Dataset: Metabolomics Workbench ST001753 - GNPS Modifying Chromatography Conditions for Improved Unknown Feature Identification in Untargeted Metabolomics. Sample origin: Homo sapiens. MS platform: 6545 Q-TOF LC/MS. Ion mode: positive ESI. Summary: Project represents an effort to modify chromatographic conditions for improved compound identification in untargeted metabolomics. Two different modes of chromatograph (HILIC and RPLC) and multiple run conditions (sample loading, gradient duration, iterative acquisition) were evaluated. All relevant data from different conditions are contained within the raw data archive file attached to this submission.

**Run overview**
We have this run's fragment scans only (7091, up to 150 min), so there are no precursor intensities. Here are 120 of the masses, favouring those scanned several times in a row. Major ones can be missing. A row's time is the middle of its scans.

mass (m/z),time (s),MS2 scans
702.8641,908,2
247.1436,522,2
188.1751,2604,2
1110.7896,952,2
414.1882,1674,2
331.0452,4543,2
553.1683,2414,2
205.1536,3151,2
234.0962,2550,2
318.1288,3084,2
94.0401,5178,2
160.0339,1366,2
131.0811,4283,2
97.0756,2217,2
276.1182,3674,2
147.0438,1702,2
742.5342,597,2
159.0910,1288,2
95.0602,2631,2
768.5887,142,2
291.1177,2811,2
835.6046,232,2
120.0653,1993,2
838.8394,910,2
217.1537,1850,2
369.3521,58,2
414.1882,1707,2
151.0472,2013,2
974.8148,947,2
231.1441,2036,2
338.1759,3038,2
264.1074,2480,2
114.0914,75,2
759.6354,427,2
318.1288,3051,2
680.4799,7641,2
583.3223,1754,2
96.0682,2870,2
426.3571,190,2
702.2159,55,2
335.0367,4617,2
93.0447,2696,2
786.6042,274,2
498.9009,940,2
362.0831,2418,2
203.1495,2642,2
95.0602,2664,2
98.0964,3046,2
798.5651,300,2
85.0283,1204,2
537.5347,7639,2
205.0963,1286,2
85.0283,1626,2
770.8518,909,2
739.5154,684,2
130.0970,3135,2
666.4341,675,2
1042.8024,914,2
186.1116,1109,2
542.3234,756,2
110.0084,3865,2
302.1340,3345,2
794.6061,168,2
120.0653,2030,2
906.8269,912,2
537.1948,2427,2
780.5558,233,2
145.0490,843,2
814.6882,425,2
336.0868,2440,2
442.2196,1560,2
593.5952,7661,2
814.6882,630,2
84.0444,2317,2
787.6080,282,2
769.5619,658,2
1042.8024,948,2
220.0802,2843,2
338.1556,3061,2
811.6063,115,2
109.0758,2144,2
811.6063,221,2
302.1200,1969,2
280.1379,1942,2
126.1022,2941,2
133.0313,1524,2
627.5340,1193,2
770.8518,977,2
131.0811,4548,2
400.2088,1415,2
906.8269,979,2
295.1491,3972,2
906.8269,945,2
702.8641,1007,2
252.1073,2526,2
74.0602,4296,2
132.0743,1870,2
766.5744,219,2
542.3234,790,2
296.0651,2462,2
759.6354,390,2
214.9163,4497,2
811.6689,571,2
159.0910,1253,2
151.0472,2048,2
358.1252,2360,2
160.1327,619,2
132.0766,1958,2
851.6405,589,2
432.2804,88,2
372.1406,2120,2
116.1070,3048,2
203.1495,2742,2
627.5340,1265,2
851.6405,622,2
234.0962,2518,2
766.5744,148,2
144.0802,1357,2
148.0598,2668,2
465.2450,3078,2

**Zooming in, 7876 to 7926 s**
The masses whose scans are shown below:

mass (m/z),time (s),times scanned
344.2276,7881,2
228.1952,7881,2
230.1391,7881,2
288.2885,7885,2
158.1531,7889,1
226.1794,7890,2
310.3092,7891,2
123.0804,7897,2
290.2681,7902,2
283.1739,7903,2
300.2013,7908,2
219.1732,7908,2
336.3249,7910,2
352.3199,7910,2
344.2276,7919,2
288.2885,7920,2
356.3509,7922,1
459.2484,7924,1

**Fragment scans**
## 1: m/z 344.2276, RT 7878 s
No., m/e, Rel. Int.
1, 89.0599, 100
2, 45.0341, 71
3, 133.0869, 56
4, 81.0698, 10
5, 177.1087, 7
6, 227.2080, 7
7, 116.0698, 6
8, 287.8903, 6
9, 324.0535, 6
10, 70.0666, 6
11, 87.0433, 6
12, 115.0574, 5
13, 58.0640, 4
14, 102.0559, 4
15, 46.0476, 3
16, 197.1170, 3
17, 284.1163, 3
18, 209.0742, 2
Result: [M+NH4]+ of C14H30O8; probably heptaethylene glycol, OCCOCCOCCOCCOCCOCCOCCO or a near isomer. Likely class: Organooxygen compounds.
Peaks:
  45.0341: C2H5O+
  81.0698: C6H9+
  87.0433: C4H7O2+
  89.0599: C4H9O2+
  133.0869: C6H13O3+
Possible structures for C14H30O8 [M+NH4]+ (probability):
  heptaethylene glycol, OCCOCCOCCOCCOCCOCCOCCO 0.44
  none of these 0.56

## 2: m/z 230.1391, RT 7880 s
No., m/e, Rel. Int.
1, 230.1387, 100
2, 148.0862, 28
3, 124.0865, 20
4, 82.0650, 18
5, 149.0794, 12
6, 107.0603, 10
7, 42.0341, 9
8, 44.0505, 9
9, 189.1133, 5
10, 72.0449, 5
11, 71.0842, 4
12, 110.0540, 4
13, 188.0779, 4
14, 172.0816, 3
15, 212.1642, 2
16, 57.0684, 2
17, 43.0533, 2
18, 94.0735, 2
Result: Ion formula C12H16N5+; adduct and structure open. Likely class: Diazines.
Peaks:
  42.0341: C2H4N+ (loss of C10H12N4)
  43.0533: C3H7+ (loss of C9H9N5)
  44.0505: C2H6N+ (loss of C10H10N4)
  71.0842: C5H11+ (loss of C7H5N5)
  82.0650: C5H8N+ (loss of C7H8N4)
  107.0603: C6H7N2+ (loss of C6H9N3)
  124.0865: C6H10N3+ (loss of C6H6N2)
  148.0862: C8H10N3+ (loss of C4H6N2)
  189.1133: C10H13N4+ (loss of C2H3N)
  230.1387: C12H16N5+ precursor

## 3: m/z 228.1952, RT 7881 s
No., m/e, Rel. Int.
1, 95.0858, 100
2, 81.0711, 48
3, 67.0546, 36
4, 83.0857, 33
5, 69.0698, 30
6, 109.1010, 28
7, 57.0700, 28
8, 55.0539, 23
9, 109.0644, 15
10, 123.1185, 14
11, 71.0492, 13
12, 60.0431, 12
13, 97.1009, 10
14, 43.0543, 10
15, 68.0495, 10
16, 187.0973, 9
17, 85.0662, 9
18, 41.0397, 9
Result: Ion formula C13H26NO2+; adduct and structure open.
Peaks:
  41.0397: C3H5+ (loss of C10H21NO2)
  43.0543: C3H7+ (loss of C10H19NO2)
  55.0539: C4H7+ (loss of C9H19NO2)
  57.0700: C4H9+ (loss of C9H17NO2)
  60.0431: C2H6NO+ (loss of C11H20O)
  67.0546: C5H7+ (loss of C8H19NO2)
  68.0495: C4H6N+ (loss of C9H20O2)
  69.0698: C5H9+ (loss of C8H17NO2)
  71.0492: C4H7O+ (loss of C9H19NO)
  83.0857: C6H11+ (loss of C7H15NO2)
  95.0858: C7H11+ (loss of C6H15NO2)
  97.1009: C7H13+ (loss of C6H13NO2)
  109.0644: C7H9O+
  109.1010: C8H13+ (loss of C5H13NO2)
Possible structures for C13H25NO2 [M+H]+ (probability):
  13-aminotridec-8-enoic acid, NCCCCC=CCCCCCCC(=O)O 0.12
  12-oxotridecanamide, CC(=O)CCCCCCCCCCC(N)=O 0.12
  none of these 0.76

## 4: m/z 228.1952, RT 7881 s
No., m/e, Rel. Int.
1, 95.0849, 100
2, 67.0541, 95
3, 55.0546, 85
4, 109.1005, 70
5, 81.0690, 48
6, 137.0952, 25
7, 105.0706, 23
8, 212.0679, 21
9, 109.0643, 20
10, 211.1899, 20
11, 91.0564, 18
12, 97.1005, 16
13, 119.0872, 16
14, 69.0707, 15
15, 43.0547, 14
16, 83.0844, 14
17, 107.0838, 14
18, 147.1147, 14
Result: Ion formula C13H26NO2+; adduct and structure open.
Peaks:
  43.0547: C3H7+ (loss of C10H19NO2)
  55.0546: C4H7+ (loss of C9H19NO2)
  67.0541: C5H7+ (loss of C8H19NO2)
  69.0707: C5H9+ (loss of C8H17NO2)
  81.0690: C6H9+ (loss of C7H17NO2)
  83.0844: C6H11+ (loss of C7H15NO2)
  95.0849: C7H11+ (loss of C6H15NO2)
  97.1005: C7H13+ (loss of C6H13NO2)
  105.0706: C8H9+
  109.0643: C7H9O+
  109.1005: C8H13+ (loss of C5H13NO2)

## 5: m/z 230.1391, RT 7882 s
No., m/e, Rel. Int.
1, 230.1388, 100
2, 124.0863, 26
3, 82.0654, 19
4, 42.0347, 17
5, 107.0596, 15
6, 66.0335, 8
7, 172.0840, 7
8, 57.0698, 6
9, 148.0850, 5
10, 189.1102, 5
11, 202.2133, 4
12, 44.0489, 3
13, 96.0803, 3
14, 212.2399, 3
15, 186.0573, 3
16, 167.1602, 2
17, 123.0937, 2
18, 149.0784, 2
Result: Ion formula C12H16N5+; adduct and structure open. Likely class: Diazines.
Peaks:
  42.0347: C2H4N+ (loss of C10H12N4)
  44.0489: C2H6N+ (loss of C10H10N4)
  57.0698: C4H9+ (loss of C8H7N5)
  66.0335: C4H4N+ (loss of C8H12N4)
  82.0654: C5H8N+ (loss of C7H8N4)
  96.0803: C6H10N+ (loss of C6H6N4)
  107.0596: C6H7N2+ (loss of C6H9N3)
  124.0863: C6H10N3+ (loss of C6H6N2)
  230.1388: C12H16N5+ precursor

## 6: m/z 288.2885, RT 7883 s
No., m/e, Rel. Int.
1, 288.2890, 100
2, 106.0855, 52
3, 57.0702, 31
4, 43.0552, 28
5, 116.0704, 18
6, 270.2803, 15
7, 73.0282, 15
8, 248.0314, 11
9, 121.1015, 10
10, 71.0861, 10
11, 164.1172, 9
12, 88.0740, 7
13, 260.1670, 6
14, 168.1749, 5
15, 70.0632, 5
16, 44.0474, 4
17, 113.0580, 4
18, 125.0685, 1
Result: Ion formula C17H38NO2+; adduct and structure open.
Peaks:
  43.0552: C3H7+
  57.0702: C4H9+
  71.0861: C5H11+
  73.0282: C3H5O2+
  121.1015: C9H13+
  270.2803: C17H36NO+ (loss of H2O)
  288.2890: C17H38NO2+ precursor

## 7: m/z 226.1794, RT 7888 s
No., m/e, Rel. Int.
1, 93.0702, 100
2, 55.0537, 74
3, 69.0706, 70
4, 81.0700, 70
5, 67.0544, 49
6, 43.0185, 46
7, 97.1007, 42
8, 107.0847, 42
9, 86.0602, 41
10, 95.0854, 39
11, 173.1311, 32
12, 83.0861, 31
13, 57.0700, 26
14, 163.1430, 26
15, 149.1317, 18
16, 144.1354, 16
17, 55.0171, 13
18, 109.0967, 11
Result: Ion formula C13H24NO2+; adduct and structure open.
Peaks:
  43.0185: C2H3O+ (loss of C11H21NO)
  55.0171: C3H3O+ (loss of C10H21NO)
  55.0537: C4H7+ (loss of C9H17NO2)
  57.0700: C4H9+ (loss of C9H15NO2)
  67.0544: C5H7+ (loss of C8H17NO2)
  69.0706: C5H9+ (loss of C8H15NO2)
  81.0700: C6H9+ (loss of C7H15NO2)
  83.0861: C6H11+ (loss of C7H13NO2)
  86.0602: C4H8NO+ (loss of C9H16O)
  93.0702: C7H9+ (loss of C6H15NO2)
  95.0854: C7H11+ (loss of C6H13NO2)
  97.1007: C7H13+ (loss of C6H11NO2)
  107.0847: C8H11+ (loss of C5H13NO2)
  149.1317: C11H17+ (loss of C2H7NO2)
  173.1311: C13H17+ (loss of 2 H2O + NH3)

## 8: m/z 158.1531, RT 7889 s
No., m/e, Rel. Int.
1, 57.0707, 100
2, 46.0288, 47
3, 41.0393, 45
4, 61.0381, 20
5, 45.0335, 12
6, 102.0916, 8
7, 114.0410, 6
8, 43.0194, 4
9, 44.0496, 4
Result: Ion C9H20NO+, likely [M+H]+ of C9H19NO; structure open. Likely class: Carboxylic acids and derivatives.
Peaks:
  41.0393: C3H5+ (loss of C6H15NO)
  45.0335: C2H5O+ (loss of C7H15N)
  46.0288: CH4NO+ (loss of C8H16)
  57.0707: C4H9+ (loss of C5H11NO)
  102.0916: C5H12NO+ (loss of C4H8)

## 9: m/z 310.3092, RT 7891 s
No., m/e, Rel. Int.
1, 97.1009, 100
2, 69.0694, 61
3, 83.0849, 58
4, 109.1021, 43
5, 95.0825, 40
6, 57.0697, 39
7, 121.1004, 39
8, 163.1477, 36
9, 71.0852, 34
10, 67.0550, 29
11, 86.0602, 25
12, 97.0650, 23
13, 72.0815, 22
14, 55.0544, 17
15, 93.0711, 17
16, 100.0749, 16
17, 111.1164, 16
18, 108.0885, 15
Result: Ion C20H40NO+, likely [M+H]+ of C20H39NO; structure open.
Peaks:
  55.0544: C4H7+
  57.0697: C4H9+
  67.0550: C5H7+
  69.0694: C5H9+
  71.0852: C5H11+
  72.0815: C4H10N+
  83.0849: C6H11+
  86.0602: C4H8NO+
  93.0711: C7H9+
  97.0650: C6H9O+
  97.1009: C7H13+
  100.0749: C5H10NO+
  109.1021: C8H13+
  111.1164: C8H15+ (loss of C12H25NO)
  121.1004: C9H13+
  163.1477: C12H19+

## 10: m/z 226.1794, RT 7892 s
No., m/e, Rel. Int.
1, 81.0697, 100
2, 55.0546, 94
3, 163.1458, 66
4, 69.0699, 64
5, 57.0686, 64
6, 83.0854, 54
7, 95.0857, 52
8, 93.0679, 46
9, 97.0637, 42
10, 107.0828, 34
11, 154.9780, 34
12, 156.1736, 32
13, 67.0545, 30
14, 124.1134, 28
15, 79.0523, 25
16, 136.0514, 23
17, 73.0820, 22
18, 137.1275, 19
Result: Ion formula C13H24NO2+; adduct and structure open.
Peaks:
  55.0546: C4H7+ (loss of C9H17NO2)
  57.0686: C4H9+ (loss of C9H15NO2)
  67.0545: C5H7+ (loss of C8H17NO2)
  69.0699: C5H9+ (loss of C8H15NO2)
  81.0697: C6H9+ (loss of C7H15NO2)
  83.0854: C6H11+ (loss of C7H13NO2)
  95.0857: C7H11+ (loss of C6H13NO2)
  97.0637: C6H9O+ (loss of C7H15NO)
  156.1736: C10H22N+ (loss of C3H2O2)

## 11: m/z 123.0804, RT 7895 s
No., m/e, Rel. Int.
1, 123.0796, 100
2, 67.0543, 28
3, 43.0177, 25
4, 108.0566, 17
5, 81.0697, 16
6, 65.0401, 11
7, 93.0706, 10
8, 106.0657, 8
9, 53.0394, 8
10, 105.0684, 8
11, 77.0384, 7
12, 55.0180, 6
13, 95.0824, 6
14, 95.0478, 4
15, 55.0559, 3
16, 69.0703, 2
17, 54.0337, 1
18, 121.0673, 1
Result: Ion formula C8H11O+; adduct and structure open.
Peaks:
  43.0177: C2H3O+ (loss of C6H8)
  53.0394: C4H5+ (loss of C4H6O)
  55.0180: C3H3O+ (loss of C5H8)
  67.0543: C5H7+ (loss of C3H4O)
  69.0703: C5H9+ (loss of C3H2O)
  77.0384: C6H5+ (loss of C2H6O)
  81.0697: C6H9+ (loss of C2H2O)
  93.0706: C7H9+ (loss of CH2O)
  95.0478: C6H7O+ (loss of C2H4)
  108.0566: C7H8O+•
  123.0796: C8H11O+ precursor

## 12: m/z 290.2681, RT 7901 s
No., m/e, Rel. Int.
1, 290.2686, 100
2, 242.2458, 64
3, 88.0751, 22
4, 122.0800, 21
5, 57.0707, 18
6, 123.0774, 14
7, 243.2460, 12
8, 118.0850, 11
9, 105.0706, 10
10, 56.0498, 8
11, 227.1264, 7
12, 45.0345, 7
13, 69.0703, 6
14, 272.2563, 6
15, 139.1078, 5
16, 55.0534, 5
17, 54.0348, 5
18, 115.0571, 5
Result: Ion formula probably C16H36NO3+.
Peaks:
  45.0345: C2H5O+
  54.0348: C3H4N+
  55.0534: C4H7+
  56.0498: C3H6N+
  57.0707: C4H9+
  69.0703: C5H9+
  88.0751: C4H10NO+
  105.0706: C8H9+
  118.0850: C5H12NO2+ (loss of C11H24O)
  122.0800: C4H12NO3+ (loss of C12H24)
  242.2458: C15H32NO+ (loss of CH4O2)
  272.2563: C16H34NO2+ (loss of H2O)
  290.2686: C16H36NO3+ precursor

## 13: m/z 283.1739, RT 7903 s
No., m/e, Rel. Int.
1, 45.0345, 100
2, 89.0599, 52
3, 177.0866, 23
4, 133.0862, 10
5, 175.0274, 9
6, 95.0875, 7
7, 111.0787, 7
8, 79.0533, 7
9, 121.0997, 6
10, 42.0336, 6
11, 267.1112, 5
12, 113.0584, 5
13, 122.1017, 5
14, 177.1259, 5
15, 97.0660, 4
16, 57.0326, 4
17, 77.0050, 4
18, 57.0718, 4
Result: [M+H]+ of C12H26O7; best candidate, uncertain: Hexaethylene glycol, OCCOCCOCCOCCOCCOCCO. Another ion of the same compound would help confirm this.
Peaks:
  45.0345: C2H5O+
  57.0326: C3H5O+
  79.0533: C6H7+
  89.0599: C4H9O2+ (loss of C8H18O5)
  97.0660: C6H9O+
  113.0584: C6H9O2+
  133.0862: C6H13O3+ (loss of C6H14O4)

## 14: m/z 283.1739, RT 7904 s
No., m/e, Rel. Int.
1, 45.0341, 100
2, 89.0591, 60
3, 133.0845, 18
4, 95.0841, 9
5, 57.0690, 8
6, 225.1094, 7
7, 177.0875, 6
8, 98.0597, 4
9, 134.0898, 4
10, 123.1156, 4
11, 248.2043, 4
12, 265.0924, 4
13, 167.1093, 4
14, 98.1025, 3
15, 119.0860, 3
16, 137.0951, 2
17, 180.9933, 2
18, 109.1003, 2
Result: [M+H]+ of C12H26O7; best candidate, uncertain: Hexaethylene glycol, OCCOCCOCCOCCOCCOCCO. Another ion of the same compound would help confirm this.
Peaks:
  45.0341: C2H5O+
  57.0690: C4H9+
  89.0591: C4H9O2+ (loss of C8H18O5)
  133.0845: C6H13O3+ (loss of C6H14O4)

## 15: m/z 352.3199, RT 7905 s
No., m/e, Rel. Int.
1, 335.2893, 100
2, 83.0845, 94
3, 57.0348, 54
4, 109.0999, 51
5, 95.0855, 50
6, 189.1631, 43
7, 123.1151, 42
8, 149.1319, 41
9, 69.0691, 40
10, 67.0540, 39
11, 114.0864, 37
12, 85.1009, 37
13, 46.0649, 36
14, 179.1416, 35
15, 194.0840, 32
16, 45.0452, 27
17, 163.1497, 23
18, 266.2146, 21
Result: Ion formula probably C22H42NO2+.
Peaks:
  46.0649: C2H8N+
  67.0540: C5H7+
  69.0691: C5H9+
  83.0845: C6H11+
  85.1009: C6H13+
  95.0855: C7H11+
  109.0999: C8H13+
  149.1319: C11H17+
  179.1416: C12H19O+ (loss of C10H23NO)
  189.1631: C14H21+

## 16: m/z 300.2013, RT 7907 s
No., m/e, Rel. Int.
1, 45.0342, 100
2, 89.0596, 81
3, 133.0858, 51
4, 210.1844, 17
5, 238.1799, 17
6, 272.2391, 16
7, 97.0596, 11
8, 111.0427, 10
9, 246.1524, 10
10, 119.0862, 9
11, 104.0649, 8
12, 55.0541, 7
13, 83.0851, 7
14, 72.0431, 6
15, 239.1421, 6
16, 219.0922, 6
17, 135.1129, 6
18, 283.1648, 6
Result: Likely Hexaethylene glycol, OCCOCCOCCOCCOCCOCCO (C12H26O7, [M+NH4]+).
Peaks:
  45.0342: C2H5O+
  55.0541: C4H7+
  83.0851: C6H11+
  89.0596: C4H9O2+ (*CCOCCO)
  119.0862: C9H11+
  133.0858: C6H13O3+ (*CCOCCOCCO)
Possible structures for C12H26O7 [M+NH4]+ (probability):
  Hexaethylene glycol, OCCOCCOCCOCCOCCOCCO 0.86
  none of these 0.14

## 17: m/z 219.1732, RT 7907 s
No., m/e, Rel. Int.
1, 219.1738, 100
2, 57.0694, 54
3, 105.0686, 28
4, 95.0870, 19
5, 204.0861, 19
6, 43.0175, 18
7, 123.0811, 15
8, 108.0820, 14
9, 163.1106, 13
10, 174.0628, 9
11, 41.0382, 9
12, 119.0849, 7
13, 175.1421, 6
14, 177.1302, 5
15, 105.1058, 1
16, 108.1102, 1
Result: Ion C15H23O+, likely [M+H]+ of C15H22O; structure open.
Peaks:
  41.0382: C3H5+ (loss of C12H18O)
  43.0175: C2H3O+ (loss of C13H20)
  57.0694: C4H9+ (loss of C11H14O)
  105.0686: C8H9+ (loss of C7H14O)
  119.0849: C9H11+ (loss of C6H12O)
  123.0811: C8H11O+ (loss of C7H12)
  163.1106: C11H15O+ (loss of C4H8)
  219.1738: C15H23O+ precursor

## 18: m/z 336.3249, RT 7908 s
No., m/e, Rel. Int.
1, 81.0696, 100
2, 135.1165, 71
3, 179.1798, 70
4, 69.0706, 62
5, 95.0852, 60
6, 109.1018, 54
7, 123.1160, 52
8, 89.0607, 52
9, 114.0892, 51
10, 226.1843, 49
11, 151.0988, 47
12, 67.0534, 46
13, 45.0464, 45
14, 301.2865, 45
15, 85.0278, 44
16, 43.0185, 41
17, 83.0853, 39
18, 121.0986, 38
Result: Ion formula probably C22H42NO+.
Peaks:
  43.0185: C2H3O+
  67.0534: C5H7+
  69.0706: C5H9+
  81.0696: C6H9+
  83.0853: C6H11+
  95.0852: C7H11+
  109.1018: C8H13+
  123.1160: C9H15+
  135.1165: C10H15+
  179.1798: C13H23+ (loss of C9H19NO)
  301.2865: C22H37+ (loss of H2O + NH3)

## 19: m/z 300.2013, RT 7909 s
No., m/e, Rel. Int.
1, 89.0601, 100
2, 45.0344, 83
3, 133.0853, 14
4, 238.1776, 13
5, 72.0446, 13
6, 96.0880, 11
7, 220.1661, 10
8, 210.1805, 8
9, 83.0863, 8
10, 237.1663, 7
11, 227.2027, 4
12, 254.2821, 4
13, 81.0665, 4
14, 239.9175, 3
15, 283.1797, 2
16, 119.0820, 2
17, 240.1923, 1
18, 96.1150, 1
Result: Likely Hexaethylene glycol, OCCOCCOCCOCCOCCOCCO (C12H26O7, [M+NH4]+).
Peaks:
  45.0344: C2H5O+
  83.0863: C6H11+
  89.0601: C4H9O2+ (*CCOCCO)
  133.0853: C6H13O3+ (*CCOCCOCCO)
Possible structures for C12H26O7 [M+NH4]+ (probability):
  Hexaethylene glycol, OCCOCCOCCOCCOCCOCCO 0.88
  none of these 0.12

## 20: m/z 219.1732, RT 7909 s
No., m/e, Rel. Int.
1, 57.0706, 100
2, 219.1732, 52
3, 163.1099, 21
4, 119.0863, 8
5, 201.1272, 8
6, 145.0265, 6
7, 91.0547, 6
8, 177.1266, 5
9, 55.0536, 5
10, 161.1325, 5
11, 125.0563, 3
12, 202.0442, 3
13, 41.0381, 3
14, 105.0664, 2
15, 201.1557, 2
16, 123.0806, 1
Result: Ion C15H23O+, likely [M+H]+ of C15H22O; structure open.
Peaks:
  55.0536: C4H7+ (loss of C11H16O)
  57.0706: C4H9+ (loss of C11H14O)
  91.0547: C7H7+ (loss of C8H16O)
  119.0863: C9H11+ (loss of C6H12O)
  161.1325: C12H17+ (loss of C3H6O)
  177.1266: C12H17O+ (loss of C3H6)
  219.1732: C15H23O+ precursor
Possible structures for C15H22O [M+H]+ (probability):
  3,5-Di-tert-butylbenzaldehyde, CC(C)(C)c1cc(C=O)cc(C(C)(C)C)c1 0.13
  none of these 0.87

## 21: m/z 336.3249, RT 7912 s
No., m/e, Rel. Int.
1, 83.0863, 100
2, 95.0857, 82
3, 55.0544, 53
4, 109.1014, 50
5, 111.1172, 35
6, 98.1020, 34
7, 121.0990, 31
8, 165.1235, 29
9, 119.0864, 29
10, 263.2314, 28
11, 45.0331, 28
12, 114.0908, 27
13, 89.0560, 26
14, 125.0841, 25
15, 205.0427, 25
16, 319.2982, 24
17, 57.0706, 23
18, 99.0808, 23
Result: Ion formula C22H42NO+; adduct and structure open.
Peaks:
  45.0331: C2H5O+
  55.0544: C4H7+
  57.0706: C4H9+
  83.0863: C6H11+
  95.0857: C7H11+
  99.0808: C6H11O+
  109.1014: C8H13+
  111.1172: C8H15+
  114.0908: C6H12NO+
  119.0864: C9H11+
  319.2982: C22H39O+ (loss of NH3)

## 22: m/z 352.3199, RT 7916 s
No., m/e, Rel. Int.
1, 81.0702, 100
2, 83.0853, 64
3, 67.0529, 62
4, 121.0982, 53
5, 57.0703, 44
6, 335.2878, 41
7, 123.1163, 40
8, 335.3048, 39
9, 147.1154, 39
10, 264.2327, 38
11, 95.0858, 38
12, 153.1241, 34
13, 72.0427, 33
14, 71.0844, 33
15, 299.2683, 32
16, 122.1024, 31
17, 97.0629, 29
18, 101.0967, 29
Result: Ion formula probably C22H42NO2+.

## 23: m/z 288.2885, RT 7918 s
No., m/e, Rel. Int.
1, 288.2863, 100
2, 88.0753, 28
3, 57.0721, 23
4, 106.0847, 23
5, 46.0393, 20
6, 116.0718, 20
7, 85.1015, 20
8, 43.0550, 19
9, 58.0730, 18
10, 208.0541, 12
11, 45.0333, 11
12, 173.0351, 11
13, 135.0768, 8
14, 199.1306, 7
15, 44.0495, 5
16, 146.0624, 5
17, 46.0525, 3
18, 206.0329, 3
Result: Low-mass fragments fit 88.0753 C4H10NO+, 85.1015 C6H13+, 45.0333 C2H5O+, 44.0495 C2H6N+, 43.0550 C3H7+.

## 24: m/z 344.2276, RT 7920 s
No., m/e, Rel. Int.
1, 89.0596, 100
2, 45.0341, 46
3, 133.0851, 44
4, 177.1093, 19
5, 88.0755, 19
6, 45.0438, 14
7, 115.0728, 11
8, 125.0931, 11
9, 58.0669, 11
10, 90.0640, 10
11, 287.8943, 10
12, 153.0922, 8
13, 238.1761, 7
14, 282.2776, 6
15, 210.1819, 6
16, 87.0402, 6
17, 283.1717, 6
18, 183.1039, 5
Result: Likely heptaethylene glycol, OCCOCCOCCOCCOCCOCCOCCO (C14H30O8, [M+NH4]+). Likely class: Organooxygen compounds. A better scan would help confirm this.
Peaks:
  45.0341: C2H5O+
  89.0596: C4H9O2+ (*CCOCCO)
  133.0851: C6H13O3+ (*CCOCCOCCO)
Possible structures for C14H30O8 [M+NH4]+ (probability):
  heptaethylene glycol, OCCOCCOCCOCCOCCOCCOCCO 0.84
  none of these 0.16

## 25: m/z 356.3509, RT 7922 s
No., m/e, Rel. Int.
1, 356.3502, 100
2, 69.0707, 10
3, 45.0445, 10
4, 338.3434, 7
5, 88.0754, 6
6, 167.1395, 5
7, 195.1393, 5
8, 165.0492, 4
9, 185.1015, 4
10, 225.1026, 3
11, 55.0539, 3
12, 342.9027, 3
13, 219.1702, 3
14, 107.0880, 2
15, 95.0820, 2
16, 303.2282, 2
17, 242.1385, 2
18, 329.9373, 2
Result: Ion formula C22H46NO2+; adduct and structure open.

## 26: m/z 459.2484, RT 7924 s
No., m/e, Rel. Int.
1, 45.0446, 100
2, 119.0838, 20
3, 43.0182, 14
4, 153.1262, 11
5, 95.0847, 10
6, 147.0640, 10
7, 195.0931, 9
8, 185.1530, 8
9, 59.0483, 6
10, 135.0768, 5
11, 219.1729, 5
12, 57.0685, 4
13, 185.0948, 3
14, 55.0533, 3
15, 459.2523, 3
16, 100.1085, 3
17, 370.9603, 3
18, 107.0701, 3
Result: Low-mass fragments fit 59.0483 C3H7O+, 43.0182 C2H3O+.

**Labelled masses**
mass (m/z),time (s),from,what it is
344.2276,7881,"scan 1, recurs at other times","likely heptaethylene glycol or an isomer, C14H30O8 [M+NH4]+, usually a lab contaminant (perhaps background, or a peak's tail)"
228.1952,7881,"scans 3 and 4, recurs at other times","C13H26NO2+ (perhaps background, or a peak's tail)"
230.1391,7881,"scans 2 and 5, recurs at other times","C12H16N5+ (perhaps background, or a peak's tail)"
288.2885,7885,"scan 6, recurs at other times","C17H38NO2+ (perhaps background, or a peak's tail)"
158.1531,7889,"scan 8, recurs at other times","probably C9H19NO [M+H]+ (perhaps background, or a peak's tail)"
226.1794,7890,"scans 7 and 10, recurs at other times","C13H24NO2+ (perhaps background, or a peak's tail)"
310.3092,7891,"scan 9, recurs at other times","probably C20H39NO [M+H]+ (perhaps background, or a peak's tail)"
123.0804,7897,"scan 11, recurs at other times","C8H11O+ (perhaps background, or a peak's tail)"
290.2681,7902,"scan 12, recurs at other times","tentatively C16H36NO3+ (perhaps background, or a peak's tail)"
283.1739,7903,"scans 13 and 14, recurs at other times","tentatively Hexaethylene glycol, C12H26O7 [M+H]+, usually a lab contaminant (perhaps background, or a peak's tail)"
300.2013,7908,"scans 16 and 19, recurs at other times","likely Hexaethylene glycol, C12H26O7 [M+NH4]+, usually a lab contaminant (perhaps background, or a peak's tail)"
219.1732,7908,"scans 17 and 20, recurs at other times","probably C15H22O [M+H]+ (perhaps background, or a peak's tail)"
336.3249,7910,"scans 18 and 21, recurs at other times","tentatively C22H42NO+ (perhaps background, or a peak's tail)"
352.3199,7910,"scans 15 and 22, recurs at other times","tentatively C22H42NO2+ (perhaps background, or a peak's tail)"
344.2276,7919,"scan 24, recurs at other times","likely heptaethylene glycol, C14H30O8 [M+NH4]+, usually a lab contaminant (perhaps background, or a peak's tail)"
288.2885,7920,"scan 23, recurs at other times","no label (perhaps background, or a peak's tail)"
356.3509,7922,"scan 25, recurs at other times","probably C22H46NO2+ (perhaps background, or a peak's tail)"
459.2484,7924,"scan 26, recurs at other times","no label (perhaps background, or a peak's tail)"